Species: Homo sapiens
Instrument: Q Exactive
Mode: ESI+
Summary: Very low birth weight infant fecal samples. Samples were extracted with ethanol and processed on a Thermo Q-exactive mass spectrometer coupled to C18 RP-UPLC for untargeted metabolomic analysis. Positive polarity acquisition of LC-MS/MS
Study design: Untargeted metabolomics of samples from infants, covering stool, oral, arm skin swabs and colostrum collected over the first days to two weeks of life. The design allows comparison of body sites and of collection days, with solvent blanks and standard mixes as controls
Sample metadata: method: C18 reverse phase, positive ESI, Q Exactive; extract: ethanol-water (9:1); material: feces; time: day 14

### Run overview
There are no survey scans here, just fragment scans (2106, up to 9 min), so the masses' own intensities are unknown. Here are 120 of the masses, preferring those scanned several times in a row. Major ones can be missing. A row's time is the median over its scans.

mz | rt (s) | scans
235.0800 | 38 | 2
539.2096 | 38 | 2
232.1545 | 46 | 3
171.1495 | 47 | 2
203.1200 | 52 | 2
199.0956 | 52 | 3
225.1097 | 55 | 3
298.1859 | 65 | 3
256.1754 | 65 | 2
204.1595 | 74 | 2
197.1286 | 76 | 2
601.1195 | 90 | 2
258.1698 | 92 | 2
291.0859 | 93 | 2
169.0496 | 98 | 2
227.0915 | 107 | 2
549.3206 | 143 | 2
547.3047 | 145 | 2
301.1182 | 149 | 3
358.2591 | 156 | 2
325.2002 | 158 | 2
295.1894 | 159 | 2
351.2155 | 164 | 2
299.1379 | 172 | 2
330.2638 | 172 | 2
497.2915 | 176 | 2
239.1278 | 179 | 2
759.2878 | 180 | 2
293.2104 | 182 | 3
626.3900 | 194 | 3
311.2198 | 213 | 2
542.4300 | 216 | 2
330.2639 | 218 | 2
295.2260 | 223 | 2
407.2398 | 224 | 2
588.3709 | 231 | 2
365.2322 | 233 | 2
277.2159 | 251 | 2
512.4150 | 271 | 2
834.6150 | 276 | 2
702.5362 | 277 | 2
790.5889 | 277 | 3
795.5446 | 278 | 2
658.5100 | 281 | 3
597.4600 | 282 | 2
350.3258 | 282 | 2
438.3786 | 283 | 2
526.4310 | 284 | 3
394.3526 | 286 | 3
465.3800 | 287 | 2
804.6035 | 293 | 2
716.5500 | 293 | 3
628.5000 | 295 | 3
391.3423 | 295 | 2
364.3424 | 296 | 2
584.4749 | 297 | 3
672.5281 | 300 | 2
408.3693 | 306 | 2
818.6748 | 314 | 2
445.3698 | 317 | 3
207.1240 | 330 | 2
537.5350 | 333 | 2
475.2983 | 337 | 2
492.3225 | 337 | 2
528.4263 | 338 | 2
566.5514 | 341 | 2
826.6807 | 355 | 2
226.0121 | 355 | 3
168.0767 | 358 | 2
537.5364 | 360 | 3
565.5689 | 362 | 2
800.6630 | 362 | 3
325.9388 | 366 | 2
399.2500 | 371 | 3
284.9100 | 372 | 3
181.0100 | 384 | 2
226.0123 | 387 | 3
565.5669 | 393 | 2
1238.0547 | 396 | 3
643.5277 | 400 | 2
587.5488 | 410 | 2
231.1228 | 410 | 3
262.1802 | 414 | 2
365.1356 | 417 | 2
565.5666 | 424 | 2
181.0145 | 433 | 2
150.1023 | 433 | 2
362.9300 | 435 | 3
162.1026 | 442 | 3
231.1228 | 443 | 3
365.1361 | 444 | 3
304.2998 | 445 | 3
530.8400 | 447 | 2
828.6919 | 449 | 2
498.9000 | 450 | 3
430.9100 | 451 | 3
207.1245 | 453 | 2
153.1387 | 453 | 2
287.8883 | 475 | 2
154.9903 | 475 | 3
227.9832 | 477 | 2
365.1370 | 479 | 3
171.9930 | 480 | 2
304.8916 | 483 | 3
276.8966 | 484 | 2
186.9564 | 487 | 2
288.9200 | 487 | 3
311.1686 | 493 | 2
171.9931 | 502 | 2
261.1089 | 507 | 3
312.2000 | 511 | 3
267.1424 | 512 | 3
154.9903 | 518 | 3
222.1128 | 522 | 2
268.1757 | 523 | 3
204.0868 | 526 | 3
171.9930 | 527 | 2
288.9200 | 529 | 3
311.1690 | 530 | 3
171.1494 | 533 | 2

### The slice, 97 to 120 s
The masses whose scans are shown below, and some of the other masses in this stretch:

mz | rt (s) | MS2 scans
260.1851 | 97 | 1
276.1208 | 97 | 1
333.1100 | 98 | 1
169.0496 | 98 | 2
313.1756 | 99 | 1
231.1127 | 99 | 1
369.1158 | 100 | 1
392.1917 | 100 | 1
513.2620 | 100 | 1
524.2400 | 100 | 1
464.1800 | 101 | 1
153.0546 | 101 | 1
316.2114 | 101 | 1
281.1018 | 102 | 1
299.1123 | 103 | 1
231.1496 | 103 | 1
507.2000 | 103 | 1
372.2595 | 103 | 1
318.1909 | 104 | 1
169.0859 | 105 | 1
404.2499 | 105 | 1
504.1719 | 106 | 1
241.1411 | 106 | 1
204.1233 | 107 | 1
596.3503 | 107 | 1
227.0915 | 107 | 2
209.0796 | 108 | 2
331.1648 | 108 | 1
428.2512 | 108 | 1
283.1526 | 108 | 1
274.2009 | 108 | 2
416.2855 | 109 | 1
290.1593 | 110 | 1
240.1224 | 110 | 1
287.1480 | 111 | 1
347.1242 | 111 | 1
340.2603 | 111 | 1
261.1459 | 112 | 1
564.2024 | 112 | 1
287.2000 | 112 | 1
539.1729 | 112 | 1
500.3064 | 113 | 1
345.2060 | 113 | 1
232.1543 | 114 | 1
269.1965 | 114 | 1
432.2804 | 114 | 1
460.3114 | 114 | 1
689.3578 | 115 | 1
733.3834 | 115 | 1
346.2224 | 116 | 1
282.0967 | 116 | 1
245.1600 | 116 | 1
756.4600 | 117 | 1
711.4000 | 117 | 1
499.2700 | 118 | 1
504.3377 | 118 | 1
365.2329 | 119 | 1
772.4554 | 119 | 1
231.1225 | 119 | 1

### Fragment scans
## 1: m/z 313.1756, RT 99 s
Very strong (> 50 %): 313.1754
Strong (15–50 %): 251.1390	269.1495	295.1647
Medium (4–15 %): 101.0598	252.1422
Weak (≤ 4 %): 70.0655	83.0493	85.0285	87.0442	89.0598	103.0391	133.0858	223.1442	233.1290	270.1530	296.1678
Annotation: Best ion formula, uncertain: C15H25N2O5+. Estimated probability 0.68.
Annotated peaks:
313.1754 precursor
295.1647 C15H23N2O4+ loss of H2O
269.1495 C13H21N2O4+ loss of C2H4O
251.1390 C13H19N2O3+ loss of C2H6O2
233.1290 C13H17N2O2+
223.1442 C12H19N2O2+ loss of C3H6O3
103.0391 C4H7O3+
101.0598 C5H9O2+
89.0598 C4H9O2+
87.0442 C4H7O2+
83.0493 C5H7O+

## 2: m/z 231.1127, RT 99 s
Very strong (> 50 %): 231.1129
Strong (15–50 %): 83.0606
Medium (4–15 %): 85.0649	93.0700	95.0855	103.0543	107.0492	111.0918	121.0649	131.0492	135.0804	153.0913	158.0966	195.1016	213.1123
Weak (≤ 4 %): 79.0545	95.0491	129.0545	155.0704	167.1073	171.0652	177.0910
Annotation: Ion C13H15N2O2+, likely [M+H]+ of C13H14N2O2; structure open. Estimated probability 0.96.
Annotated peaks:
231.1129 precursor
177.0910 C11H13O2+ loss of C2H2N2
158.0966 C11H12N+ loss of C2H3NO2
153.0913 C9H13O2+ loss of C4H2N2
135.0804 C9H11O+ loss of C4H4N2O
131.0492 C9H7O+
121.0649 C8H9O+
111.0918 C6H11N2+
107.0492 C7H7O+
103.0543 C8H7+
95.0855 C7H11+
95.0491 C6H7O+
93.0700 C7H9+
83.0606 C4H7N2+
79.0545 C6H7+
Chance of each structure for C13H14N2O2 [M+H]+:
2-(4-methylimidazol-1-yl)-3-phenylpropanoic acid, Cc1cn(C(Cc2ccccc2)C(=O)O)cn1 (13%)
2-(2-methylimidazol-1-yl)-3-phenylpropanoic acid, Cc1nccn1C(Cc1ccccc1)C(=O)O (7%)
2-(5-methylimidazol-1-yl)-3-phenylpropanoic acid, Cc1cncn1C(Cc1ccccc1)C(=O)O (5%)
none of these (75%)

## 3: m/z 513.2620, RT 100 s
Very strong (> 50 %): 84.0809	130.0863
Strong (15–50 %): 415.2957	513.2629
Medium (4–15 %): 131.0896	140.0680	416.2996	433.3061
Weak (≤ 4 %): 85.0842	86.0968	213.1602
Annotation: Neutral losses: SO3 to 433.3061. Small ions: 84.0809 C5H10N+. Possible markers: 84.0809 (lysine or pipecolate immonium).

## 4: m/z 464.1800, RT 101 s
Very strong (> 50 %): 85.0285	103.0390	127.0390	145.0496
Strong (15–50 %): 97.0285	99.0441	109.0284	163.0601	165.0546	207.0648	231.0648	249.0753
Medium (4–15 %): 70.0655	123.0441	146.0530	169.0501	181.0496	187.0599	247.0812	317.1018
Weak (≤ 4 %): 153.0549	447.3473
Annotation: [M+NH4]+ of C19H26O12; a weak lead is COc1cc(OC2OC(COC(=O)CC(C)(O)CC(=O)O)C(O)C(O)C2O)ccc1O or something close to it. Estimated probability 0.51.
Annotated peaks:
317.1018 C17H17O6+
249.0753 C13H13O5+
247.0812 C10H15O7+
231.0648 C13H11O4+
207.0648 C11H11O4+
187.0599 C8H11O5+
181.0496 C9H9O4+
169.0501 C8H9O4+
165.0546 C9H9O3+
163.0601 C6H11O5+
145.0496 C6H9O4+
127.0390 C6H7O3+
123.0441 C7H7O2+
109.0284 C6H5O2+
103.0390 C4H7O3+
99.0441 C5H7O2+
97.0285 C5H5O2+
85.0285 C4H5O2+
Chance of each structure for C19H26O12 [M+NH4]+:
COc1cc(OC2OC(COC(=O)CC(C)(O)CC(=O)O)C(O)C(O)C2O)ccc1O (28%)
none of these (72%)

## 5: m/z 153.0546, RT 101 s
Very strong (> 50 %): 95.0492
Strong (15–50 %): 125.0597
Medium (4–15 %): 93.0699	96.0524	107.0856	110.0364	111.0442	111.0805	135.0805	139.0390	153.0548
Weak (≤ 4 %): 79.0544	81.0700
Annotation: The ion is C8H9O3+. May be an in-source fragment. Estimated probability 1.00.
Annotated peaks:
153.0548 precursor
139.0390 C7H7O3+ loss of CH2
125.0597 C7H9O2+ loss of CO
111.0442 C6H7O2+ loss of C2H2O
95.0492 C6H7O+ loss of C2H2O2

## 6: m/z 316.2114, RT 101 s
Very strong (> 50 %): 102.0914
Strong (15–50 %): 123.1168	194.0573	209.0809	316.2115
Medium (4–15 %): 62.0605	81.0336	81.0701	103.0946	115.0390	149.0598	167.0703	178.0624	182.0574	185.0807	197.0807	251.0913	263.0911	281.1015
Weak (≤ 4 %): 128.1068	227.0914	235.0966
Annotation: Ion C16H30NO5+, likely [M+H]+ of C16H29NO5; structure open. Estimated probability 0.78.
Annotated peaks:
316.2115 precursor
185.0807 C9H13O4+
167.0703 C9H11O3+
149.0598 C9H9O2+
123.1168 C9H15+
115.0390 C5H7O3+
102.0914 C5H12NO+
81.0701 C6H9+
81.0336 C5H5O+
62.0605 C2H8NO+
Chance of each structure for C16H29NO5 [M+H]+:
COC(=O)CCC(=O)OCCN1C(C)(C)CC(O)CC1(C)C (13%)
none of these (87%)

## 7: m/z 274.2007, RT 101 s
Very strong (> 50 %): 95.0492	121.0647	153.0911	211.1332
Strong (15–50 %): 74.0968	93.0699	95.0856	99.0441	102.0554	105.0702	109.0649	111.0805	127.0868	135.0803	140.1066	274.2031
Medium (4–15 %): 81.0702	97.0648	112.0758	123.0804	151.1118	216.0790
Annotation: The ion is C14H28NO4+. This scan alone may not settle the call. Estimated probability 0.94.
Annotated peaks:
274.2031 precursor
211.1332 C12H19O3+
135.0803 C9H11O+
123.0804 C8H11O+
121.0647 C8H9O+
111.0805 C7H11O+
109.0649 C7H9O+
105.0702 C8H9+
99.0441 C5H7O2+
97.0648 C6H9O+
95.0856 C7H11+
95.0492 C6H7O+
93.0699 C7H9+
81.0702 C6H9+

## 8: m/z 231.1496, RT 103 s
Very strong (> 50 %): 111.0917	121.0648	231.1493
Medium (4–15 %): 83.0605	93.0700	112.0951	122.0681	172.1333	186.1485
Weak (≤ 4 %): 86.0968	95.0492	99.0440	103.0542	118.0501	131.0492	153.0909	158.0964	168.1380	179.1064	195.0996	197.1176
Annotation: The ion is C14H19N2O+. Estimated probability 0.99.
Annotated peaks:
231.1493 precursor
121.0648 C8H9O+
111.0917 C6H11N2+
95.0492 C6H7O+
93.0700 C7H9+
83.0605 C4H7N2+

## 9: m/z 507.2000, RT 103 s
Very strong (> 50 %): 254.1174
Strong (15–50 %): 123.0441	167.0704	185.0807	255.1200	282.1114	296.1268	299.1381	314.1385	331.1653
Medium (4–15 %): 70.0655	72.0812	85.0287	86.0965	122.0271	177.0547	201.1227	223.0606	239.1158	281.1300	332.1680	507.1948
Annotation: Small ions: 86.0965 C5H12N+, 72.0812 C4H10N+, 70.0655 C4H8N+.

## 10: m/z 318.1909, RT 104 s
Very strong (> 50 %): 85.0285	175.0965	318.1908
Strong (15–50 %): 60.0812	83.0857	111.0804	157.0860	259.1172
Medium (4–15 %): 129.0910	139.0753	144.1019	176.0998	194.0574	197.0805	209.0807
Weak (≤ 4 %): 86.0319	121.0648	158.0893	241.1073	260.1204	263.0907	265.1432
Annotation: A weak lead: CAR 8:1;O2, C15H27NO6, [M+H]+. Estimated probability 0.52.
Annotated peaks:
318.1908 precursor
265.1432 C15H21O4+ loss of 2 H2O + NH3
259.1172 C12H19O6+ loss of C3H9N
241.1073 C12H17O5+
175.0965 C8H15O4+
157.0860 C8H13O3+
144.1019 C7H14NO2+
139.0753 C8H11O2+
129.0910 C7H13O2+
121.0648 C8H9O+
111.0804 C7H11O+
85.0285 C4H5O2+
83.0857 C6H11+
60.0812 C3H10N+

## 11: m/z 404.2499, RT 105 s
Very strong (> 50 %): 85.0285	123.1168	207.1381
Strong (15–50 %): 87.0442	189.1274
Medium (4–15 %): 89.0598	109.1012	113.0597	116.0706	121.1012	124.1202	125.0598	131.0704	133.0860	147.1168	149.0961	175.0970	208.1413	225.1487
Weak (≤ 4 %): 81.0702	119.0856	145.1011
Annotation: Best ion formula, uncertain: C16H38NO10+. This ion alone may not settle the call. Estimated probability 0.80.
Annotated peaks:
225.1487 C13H21O3+
207.1381 C13H19O2+
189.1274 C13H17O+
175.0970 C8H15O4+
149.0961 C10H13O+
147.1168 C11H15+
133.0860 C6H13O3+
131.0704 C6H11O3+
125.0598 C7H9O2+
123.1168 C9H15+
121.1012 C9H13+
116.0706 C5H10NO2+
113.0597 C6H9O2+
109.1012 C8H13+
89.0598 C4H9O2+
87.0442 C4H7O2+
85.0285 C4H5O2+

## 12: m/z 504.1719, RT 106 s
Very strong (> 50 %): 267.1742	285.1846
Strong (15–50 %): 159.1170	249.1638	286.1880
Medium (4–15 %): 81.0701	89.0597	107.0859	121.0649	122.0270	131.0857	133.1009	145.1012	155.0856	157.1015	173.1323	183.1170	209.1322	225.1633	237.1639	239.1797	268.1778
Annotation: Small ions: 173.1323 C13H17+, 159.1170 C12H15+, 157.1015 C12H13+, 155.0856 C12H11+, 145.1012 C11H13+, 133.1009 C10H13+, 131.0857 C10H11+, 107.0859 C8H11+, 89.0597 C4H9O2+, 81.0701 C6H9+.

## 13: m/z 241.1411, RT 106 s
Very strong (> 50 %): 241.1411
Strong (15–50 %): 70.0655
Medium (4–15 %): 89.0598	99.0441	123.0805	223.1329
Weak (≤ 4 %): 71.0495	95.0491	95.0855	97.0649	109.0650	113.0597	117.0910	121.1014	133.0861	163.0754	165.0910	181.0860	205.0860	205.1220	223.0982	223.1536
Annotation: Small ions: 89.0598 C4H9O2+, 70.0655 C4H8N+. Possible markers: 89.0598 (polyethylene glycol unit), 70.0655 (proline immonium).

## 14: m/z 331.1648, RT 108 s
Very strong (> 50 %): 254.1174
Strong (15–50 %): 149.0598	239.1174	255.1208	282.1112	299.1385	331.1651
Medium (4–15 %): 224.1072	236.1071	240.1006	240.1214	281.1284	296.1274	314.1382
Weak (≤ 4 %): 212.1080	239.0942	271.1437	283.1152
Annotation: Ion C18H23N2O4+, likely [M+H]+ of C18H22N2O4; structure open. Estimated probability 0.81.
Annotated peaks:
331.1651 precursor
314.1382 C18H20NO4+ loss of NH3
299.1385 C17H19N2O3+ loss of CH4O
296.1274 C18H18NO3+ loss of H2O + NH3
282.1112 C17H16NO3+
281.1284 C17H17N2O2+
254.1174 C16H16NO2+ loss of C2H7NO2
240.1006 C15H14NO2+ loss of C3H9NO2
239.1174 C15H15N2O+ loss of C3H8O3
236.1071 C16H14NO+
224.1072 C15H14NO+
149.0598 C9H9O2+

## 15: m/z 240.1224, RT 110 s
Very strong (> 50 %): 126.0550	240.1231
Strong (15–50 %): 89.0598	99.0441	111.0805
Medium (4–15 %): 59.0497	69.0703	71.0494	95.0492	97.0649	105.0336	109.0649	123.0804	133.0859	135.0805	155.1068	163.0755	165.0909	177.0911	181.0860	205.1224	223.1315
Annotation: Ion C12H18NO4+, likely [M+H]+ of C12H17NO4; structure open. Estimated probability 0.80.
Annotated peaks:
240.1231 precursor
181.0860 C10H13O3+ loss of C2H5NO
177.0911 C11H13O2+ loss of CH5NO2
165.0909 C10H13O2+ loss of C2H5NO2
163.0755 C10H11O2+ loss of C2H7NO2
155.1068 C9H15O2+ loss of C3H3NO2
135.0805 C9H11O+
133.0859 C6H13O3+
126.0550 C6H8NO2+
123.0804 C8H11O+
111.0805 C7H11O+
109.0649 C7H9O+
105.0336 C7H5O+
99.0441 C5H7O2+
97.0649 C6H9O+
95.0492 C6H7O+
89.0598 C4H9O2+
71.0494 C4H7O+
69.0703 C5H9+
59.0497 C3H7O+

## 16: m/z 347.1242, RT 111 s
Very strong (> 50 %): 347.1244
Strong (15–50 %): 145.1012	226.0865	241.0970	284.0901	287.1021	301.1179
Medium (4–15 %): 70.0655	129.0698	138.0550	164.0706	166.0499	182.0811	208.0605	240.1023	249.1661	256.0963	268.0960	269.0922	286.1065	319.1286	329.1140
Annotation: Ion C17H19N2O6+, likely [M+H]+ of C17H18N2O6; structure open. Estimated probability 0.82.
Annotated peaks:
347.1244 precursor
329.1140 C17H17N2O5+ loss of H2O
319.1286 C16H19N2O5+ loss of CO
301.1179 C16H17N2O4+ loss of CH2O2
287.1021 C15H15N2O4+ loss of C2H4O2
286.1065 C16H16NO4+ loss of CH3NO2
284.0901 C16H14NO4+ loss of CH5NO2
269.0922 C15H13N2O3+ loss of C2H6O3
268.0960 C16H14NO3+ loss of CH5NO3
256.0963 C15H14NO3+ loss of C2H5NO3
241.0970 C14H13N2O2+
240.1023 C15H14NO2+
226.0865 C14H12NO2+
208.0605 C10H10NO4+
182.0811 C9H12NO3+
166.0499 C8H8NO3+
164.0706 C9H10NO2+
145.1012 C11H13+
138.0550 C7H8NO2+
129.0698 C10H9+
70.0655 C4H8N+

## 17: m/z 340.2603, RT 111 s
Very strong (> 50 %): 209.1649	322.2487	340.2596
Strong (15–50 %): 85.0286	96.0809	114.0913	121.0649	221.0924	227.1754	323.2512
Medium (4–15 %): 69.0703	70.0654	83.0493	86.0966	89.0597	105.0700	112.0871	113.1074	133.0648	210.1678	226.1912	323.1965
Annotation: Ion C18H34N3O3+, likely [M+H]+ of C18H33N3O3; structure open. Estimated probability 0.83.
Annotated peaks:
340.2596 precursor
322.2487 C18H32N3O2+ loss of H2O
227.1754 C12H23N2O2+
226.1912 C12H24N3O+
209.1649 C12H21N2O+
133.0648 C9H9O+
121.0649 C8H9O+
114.0913 C6H12NO+
113.1074 C6H13N2+
112.0871 C5H10N3+
105.0700 C8H9+
96.0809 C6H10N+
86.0966 C5H12N+
85.0286 C4H5O2+
83.0493 C5H7O+
70.0654 C4H8N+
69.0703 C5H9+
Chance of each structure:
O=C1CCCCCNC(=O)CCCCCNC(=O)CCCCCN1 as [M+H]+ (52%)
6-[6-(6-aminohexanoylamino)hexanoylamino]hexanoic acid, NCCCCCC(=O)NCCCCCC(=O)NCCCCCC(=O)O as [M+H-H2O]+ (4%)
none of these (44%)

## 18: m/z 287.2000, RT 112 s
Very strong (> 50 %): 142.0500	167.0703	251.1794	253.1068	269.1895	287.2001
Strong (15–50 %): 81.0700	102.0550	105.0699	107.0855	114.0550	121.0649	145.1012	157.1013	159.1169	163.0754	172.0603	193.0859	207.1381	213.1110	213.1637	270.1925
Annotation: The ion is C19H27O2+. Estimated probability 0.96. Likely class: Steroids and steroid derivatives.
Annotated peaks:
287.2001 precursor
269.1895 C19H25O+ loss of H2O
251.1794 C19H23+ loss of 2 H2O
213.1637 C16H21+ loss of C3H6O2
207.1381 C13H19O2+ loss of C6H8
163.0754 C10H11O2+
159.1169 C12H15+
157.1013 C12H13+
145.1012 C11H13+
121.0649 C8H9O+
107.0855 C8H11+
105.0699 C8H9+
81.0700 C6H9+
Chance of each structure for C19H28O3 [M+H-H2O]+:
CC12CCC3C(CC=C4C(O)CCCC43CO)C1CCC2=O (15%)
CC12CCC3C(CC(O)C4=CCCCC43CO)C1CCC2=O (5%)
none of these (80%)

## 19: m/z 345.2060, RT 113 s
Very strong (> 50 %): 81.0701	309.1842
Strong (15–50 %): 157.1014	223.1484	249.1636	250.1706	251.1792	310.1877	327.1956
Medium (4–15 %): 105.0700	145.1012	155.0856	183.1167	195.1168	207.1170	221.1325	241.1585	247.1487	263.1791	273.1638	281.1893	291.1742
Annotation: The ion is C21H29O4+. Estimated probability 1.00.
Annotated peaks:
327.1956 C21H27O3+ loss of H2O
309.1842 C21H25O2+ loss of 2 H2O
291.1742 C21H23O+ loss of 3 H2O
281.1893 C20H25O+ loss of CH2O2 + H2O
273.1638 C21H21+
263.1791 C20H23+
251.1792 C19H23+ loss of C2H6O4
250.1706 C19H22+•
249.1636 C19H21+
247.1487 C19H19+
241.1585 C17H21O+
223.1484 C17H19+
195.1168 C15H15+
183.1167 C14H15+
157.1014 C12H13+
155.0856 C12H11+
145.1012 C11H13+
105.0700 C8H9+
81.0701 C6H9+
Chance of each structure:
CC12C=CC=CC1=CCC1C2C(O)CC2(C)C1CCC2(O)C(=O)CO as [M+H]+ (16%)
CC12CCC(O)C=C1C=CC1C2C(O)CC2(C)C1CCC2(O)C(=O)CO as [M+H-H2O]+ (in silico) (5%)
none of these (79%)

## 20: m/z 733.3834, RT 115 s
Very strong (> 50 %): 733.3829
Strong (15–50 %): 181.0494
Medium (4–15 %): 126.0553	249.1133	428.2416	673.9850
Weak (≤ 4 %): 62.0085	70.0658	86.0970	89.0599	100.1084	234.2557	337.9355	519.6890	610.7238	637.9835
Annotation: Small ions: 89.0599 C4H9O2+, 86.0970 C5H12N+, 70.0658 C4H8N+.

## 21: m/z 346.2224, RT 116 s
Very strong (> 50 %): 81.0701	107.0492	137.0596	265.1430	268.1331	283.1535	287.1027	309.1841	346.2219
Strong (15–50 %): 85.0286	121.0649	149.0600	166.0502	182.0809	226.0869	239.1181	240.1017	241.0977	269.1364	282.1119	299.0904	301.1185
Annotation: Reads as metal adduct ion. Estimated probability 0.64.

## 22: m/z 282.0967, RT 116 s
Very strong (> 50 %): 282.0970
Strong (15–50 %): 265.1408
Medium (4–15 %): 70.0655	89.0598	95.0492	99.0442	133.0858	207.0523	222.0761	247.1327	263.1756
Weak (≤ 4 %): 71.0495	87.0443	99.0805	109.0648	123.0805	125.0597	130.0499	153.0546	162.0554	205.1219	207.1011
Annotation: Neutral losses: C2H4O2 to 222.0761, C5H7NO3 to 153.0546. Small ions: 130.0499 C5H8NO3+, 89.0598 C4H9O2+, 87.0443 C4H7O2+, 71.0495 C4H7O+, 70.0655 C4H8N+. Possible markers: 89.0598 (polyethylene glycol unit), 70.0655 (proline immonium).

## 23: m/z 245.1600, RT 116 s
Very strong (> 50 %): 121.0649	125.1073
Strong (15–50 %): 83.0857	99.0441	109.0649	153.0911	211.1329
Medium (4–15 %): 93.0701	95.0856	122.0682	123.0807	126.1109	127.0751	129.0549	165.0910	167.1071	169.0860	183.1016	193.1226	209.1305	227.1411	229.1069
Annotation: Small ions: 125.1073 C7H13N2+. Ranked ion formulas (unconfirmed): C10H21N4O3+ 0.50.

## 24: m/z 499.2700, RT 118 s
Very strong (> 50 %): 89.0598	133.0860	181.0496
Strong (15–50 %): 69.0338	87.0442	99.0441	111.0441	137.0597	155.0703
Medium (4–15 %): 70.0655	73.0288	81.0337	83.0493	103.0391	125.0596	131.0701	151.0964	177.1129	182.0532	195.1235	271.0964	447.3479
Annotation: Best ion formula, uncertain: C22H43O12+. Estimated probability 0.56.
Annotated peaks:
271.0964 C16H15O4+
195.1235 C8H19O5+
181.0496 C9H9O4+
177.1129 C8H17O4+
155.0703 C8H11O3+
151.0964 C6H15O4+
137.0597 C8H9O2+
133.0860 C6H13O3+
131.0701 C6H11O3+
125.0596 C7H9O2+
111.0441 C6H7O2+
103.0391 C4H7O3+
99.0441 C5H7O2+
89.0598 C4H9O2+
87.0442 C4H7O2+
83.0493 C5H7O+
81.0337 C5H5O+
73.0288 C3H5O2+
69.0338 C4H5O+
Chance of each structure for C22H42O12 [M+H]+:
OCCOCCOCCOCCOC1COC2C(OCCOCCOCCOCCO)COC12 (46%)
none of these (54%)

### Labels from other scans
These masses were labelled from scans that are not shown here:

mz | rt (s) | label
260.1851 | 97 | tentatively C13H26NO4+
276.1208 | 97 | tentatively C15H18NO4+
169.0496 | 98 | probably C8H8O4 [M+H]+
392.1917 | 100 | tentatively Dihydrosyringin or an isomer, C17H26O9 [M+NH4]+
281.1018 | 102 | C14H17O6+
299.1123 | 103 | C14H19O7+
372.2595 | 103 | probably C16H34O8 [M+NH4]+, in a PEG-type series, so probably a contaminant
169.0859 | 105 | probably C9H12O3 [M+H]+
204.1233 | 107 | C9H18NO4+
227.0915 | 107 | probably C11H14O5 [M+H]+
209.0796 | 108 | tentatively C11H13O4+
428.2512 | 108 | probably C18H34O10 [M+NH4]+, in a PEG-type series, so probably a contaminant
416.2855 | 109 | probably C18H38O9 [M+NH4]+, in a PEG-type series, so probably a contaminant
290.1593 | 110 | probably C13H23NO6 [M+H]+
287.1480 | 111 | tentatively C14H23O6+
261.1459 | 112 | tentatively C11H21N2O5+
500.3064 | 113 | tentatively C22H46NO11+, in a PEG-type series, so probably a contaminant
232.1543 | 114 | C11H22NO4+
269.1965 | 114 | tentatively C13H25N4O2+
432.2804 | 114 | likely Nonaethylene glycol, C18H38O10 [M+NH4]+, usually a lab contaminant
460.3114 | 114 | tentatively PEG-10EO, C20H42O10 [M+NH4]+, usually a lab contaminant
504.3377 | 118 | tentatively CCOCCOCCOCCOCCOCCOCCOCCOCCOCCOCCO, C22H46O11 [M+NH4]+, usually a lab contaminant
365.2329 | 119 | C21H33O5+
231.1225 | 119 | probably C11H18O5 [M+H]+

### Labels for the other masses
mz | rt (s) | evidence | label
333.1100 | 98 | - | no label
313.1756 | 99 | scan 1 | tentatively C15H25N2O5+
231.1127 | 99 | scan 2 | probably C13H14N2O2 [M+H]+
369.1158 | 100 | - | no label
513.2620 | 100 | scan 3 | no label
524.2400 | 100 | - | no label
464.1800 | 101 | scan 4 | tentatively COc1cc(OC2OC(COC(=O)CC(C)(O)CC(=O)O)C(O)C(O)C2O)ccc1O or an isomer, C19H26O12 [M+NH4]+
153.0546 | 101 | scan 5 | C8H9O3+
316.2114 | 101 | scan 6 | probably C16H29NO5 [M+H]+
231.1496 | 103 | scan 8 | C14H19N2O+
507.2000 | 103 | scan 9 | no label
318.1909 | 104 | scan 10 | tentatively CAR 8:1;O2, C15H27NO6 [M+H]+
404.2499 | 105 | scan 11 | tentatively C16H38NO10+
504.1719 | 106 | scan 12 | no label
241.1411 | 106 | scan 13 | no label
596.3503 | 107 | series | probably a PEG-type polymer or detergent, one of a series with steps of C2H4O
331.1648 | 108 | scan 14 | probably C18H22N2O4 [M+H]+
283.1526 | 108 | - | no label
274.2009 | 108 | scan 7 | probably C14H28NO4+
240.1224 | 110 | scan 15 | probably C12H17NO4 [M+H]+
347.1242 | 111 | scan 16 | probably C17H18N2O6 [M+H]+
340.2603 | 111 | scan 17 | probably C18H33N3O3 [M+H]+
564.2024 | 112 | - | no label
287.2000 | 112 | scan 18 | C19H27O2+
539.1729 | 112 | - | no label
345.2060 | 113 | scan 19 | C21H29O4+
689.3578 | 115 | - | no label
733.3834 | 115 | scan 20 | no label
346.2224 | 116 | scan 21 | probably a metal adduct ion
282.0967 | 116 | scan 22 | no label
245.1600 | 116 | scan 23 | no label
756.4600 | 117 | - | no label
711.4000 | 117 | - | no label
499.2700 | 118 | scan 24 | tentatively C22H43O12+
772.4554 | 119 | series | probably a PEG-type polymer or detergent, one of a series with steps of C2H4O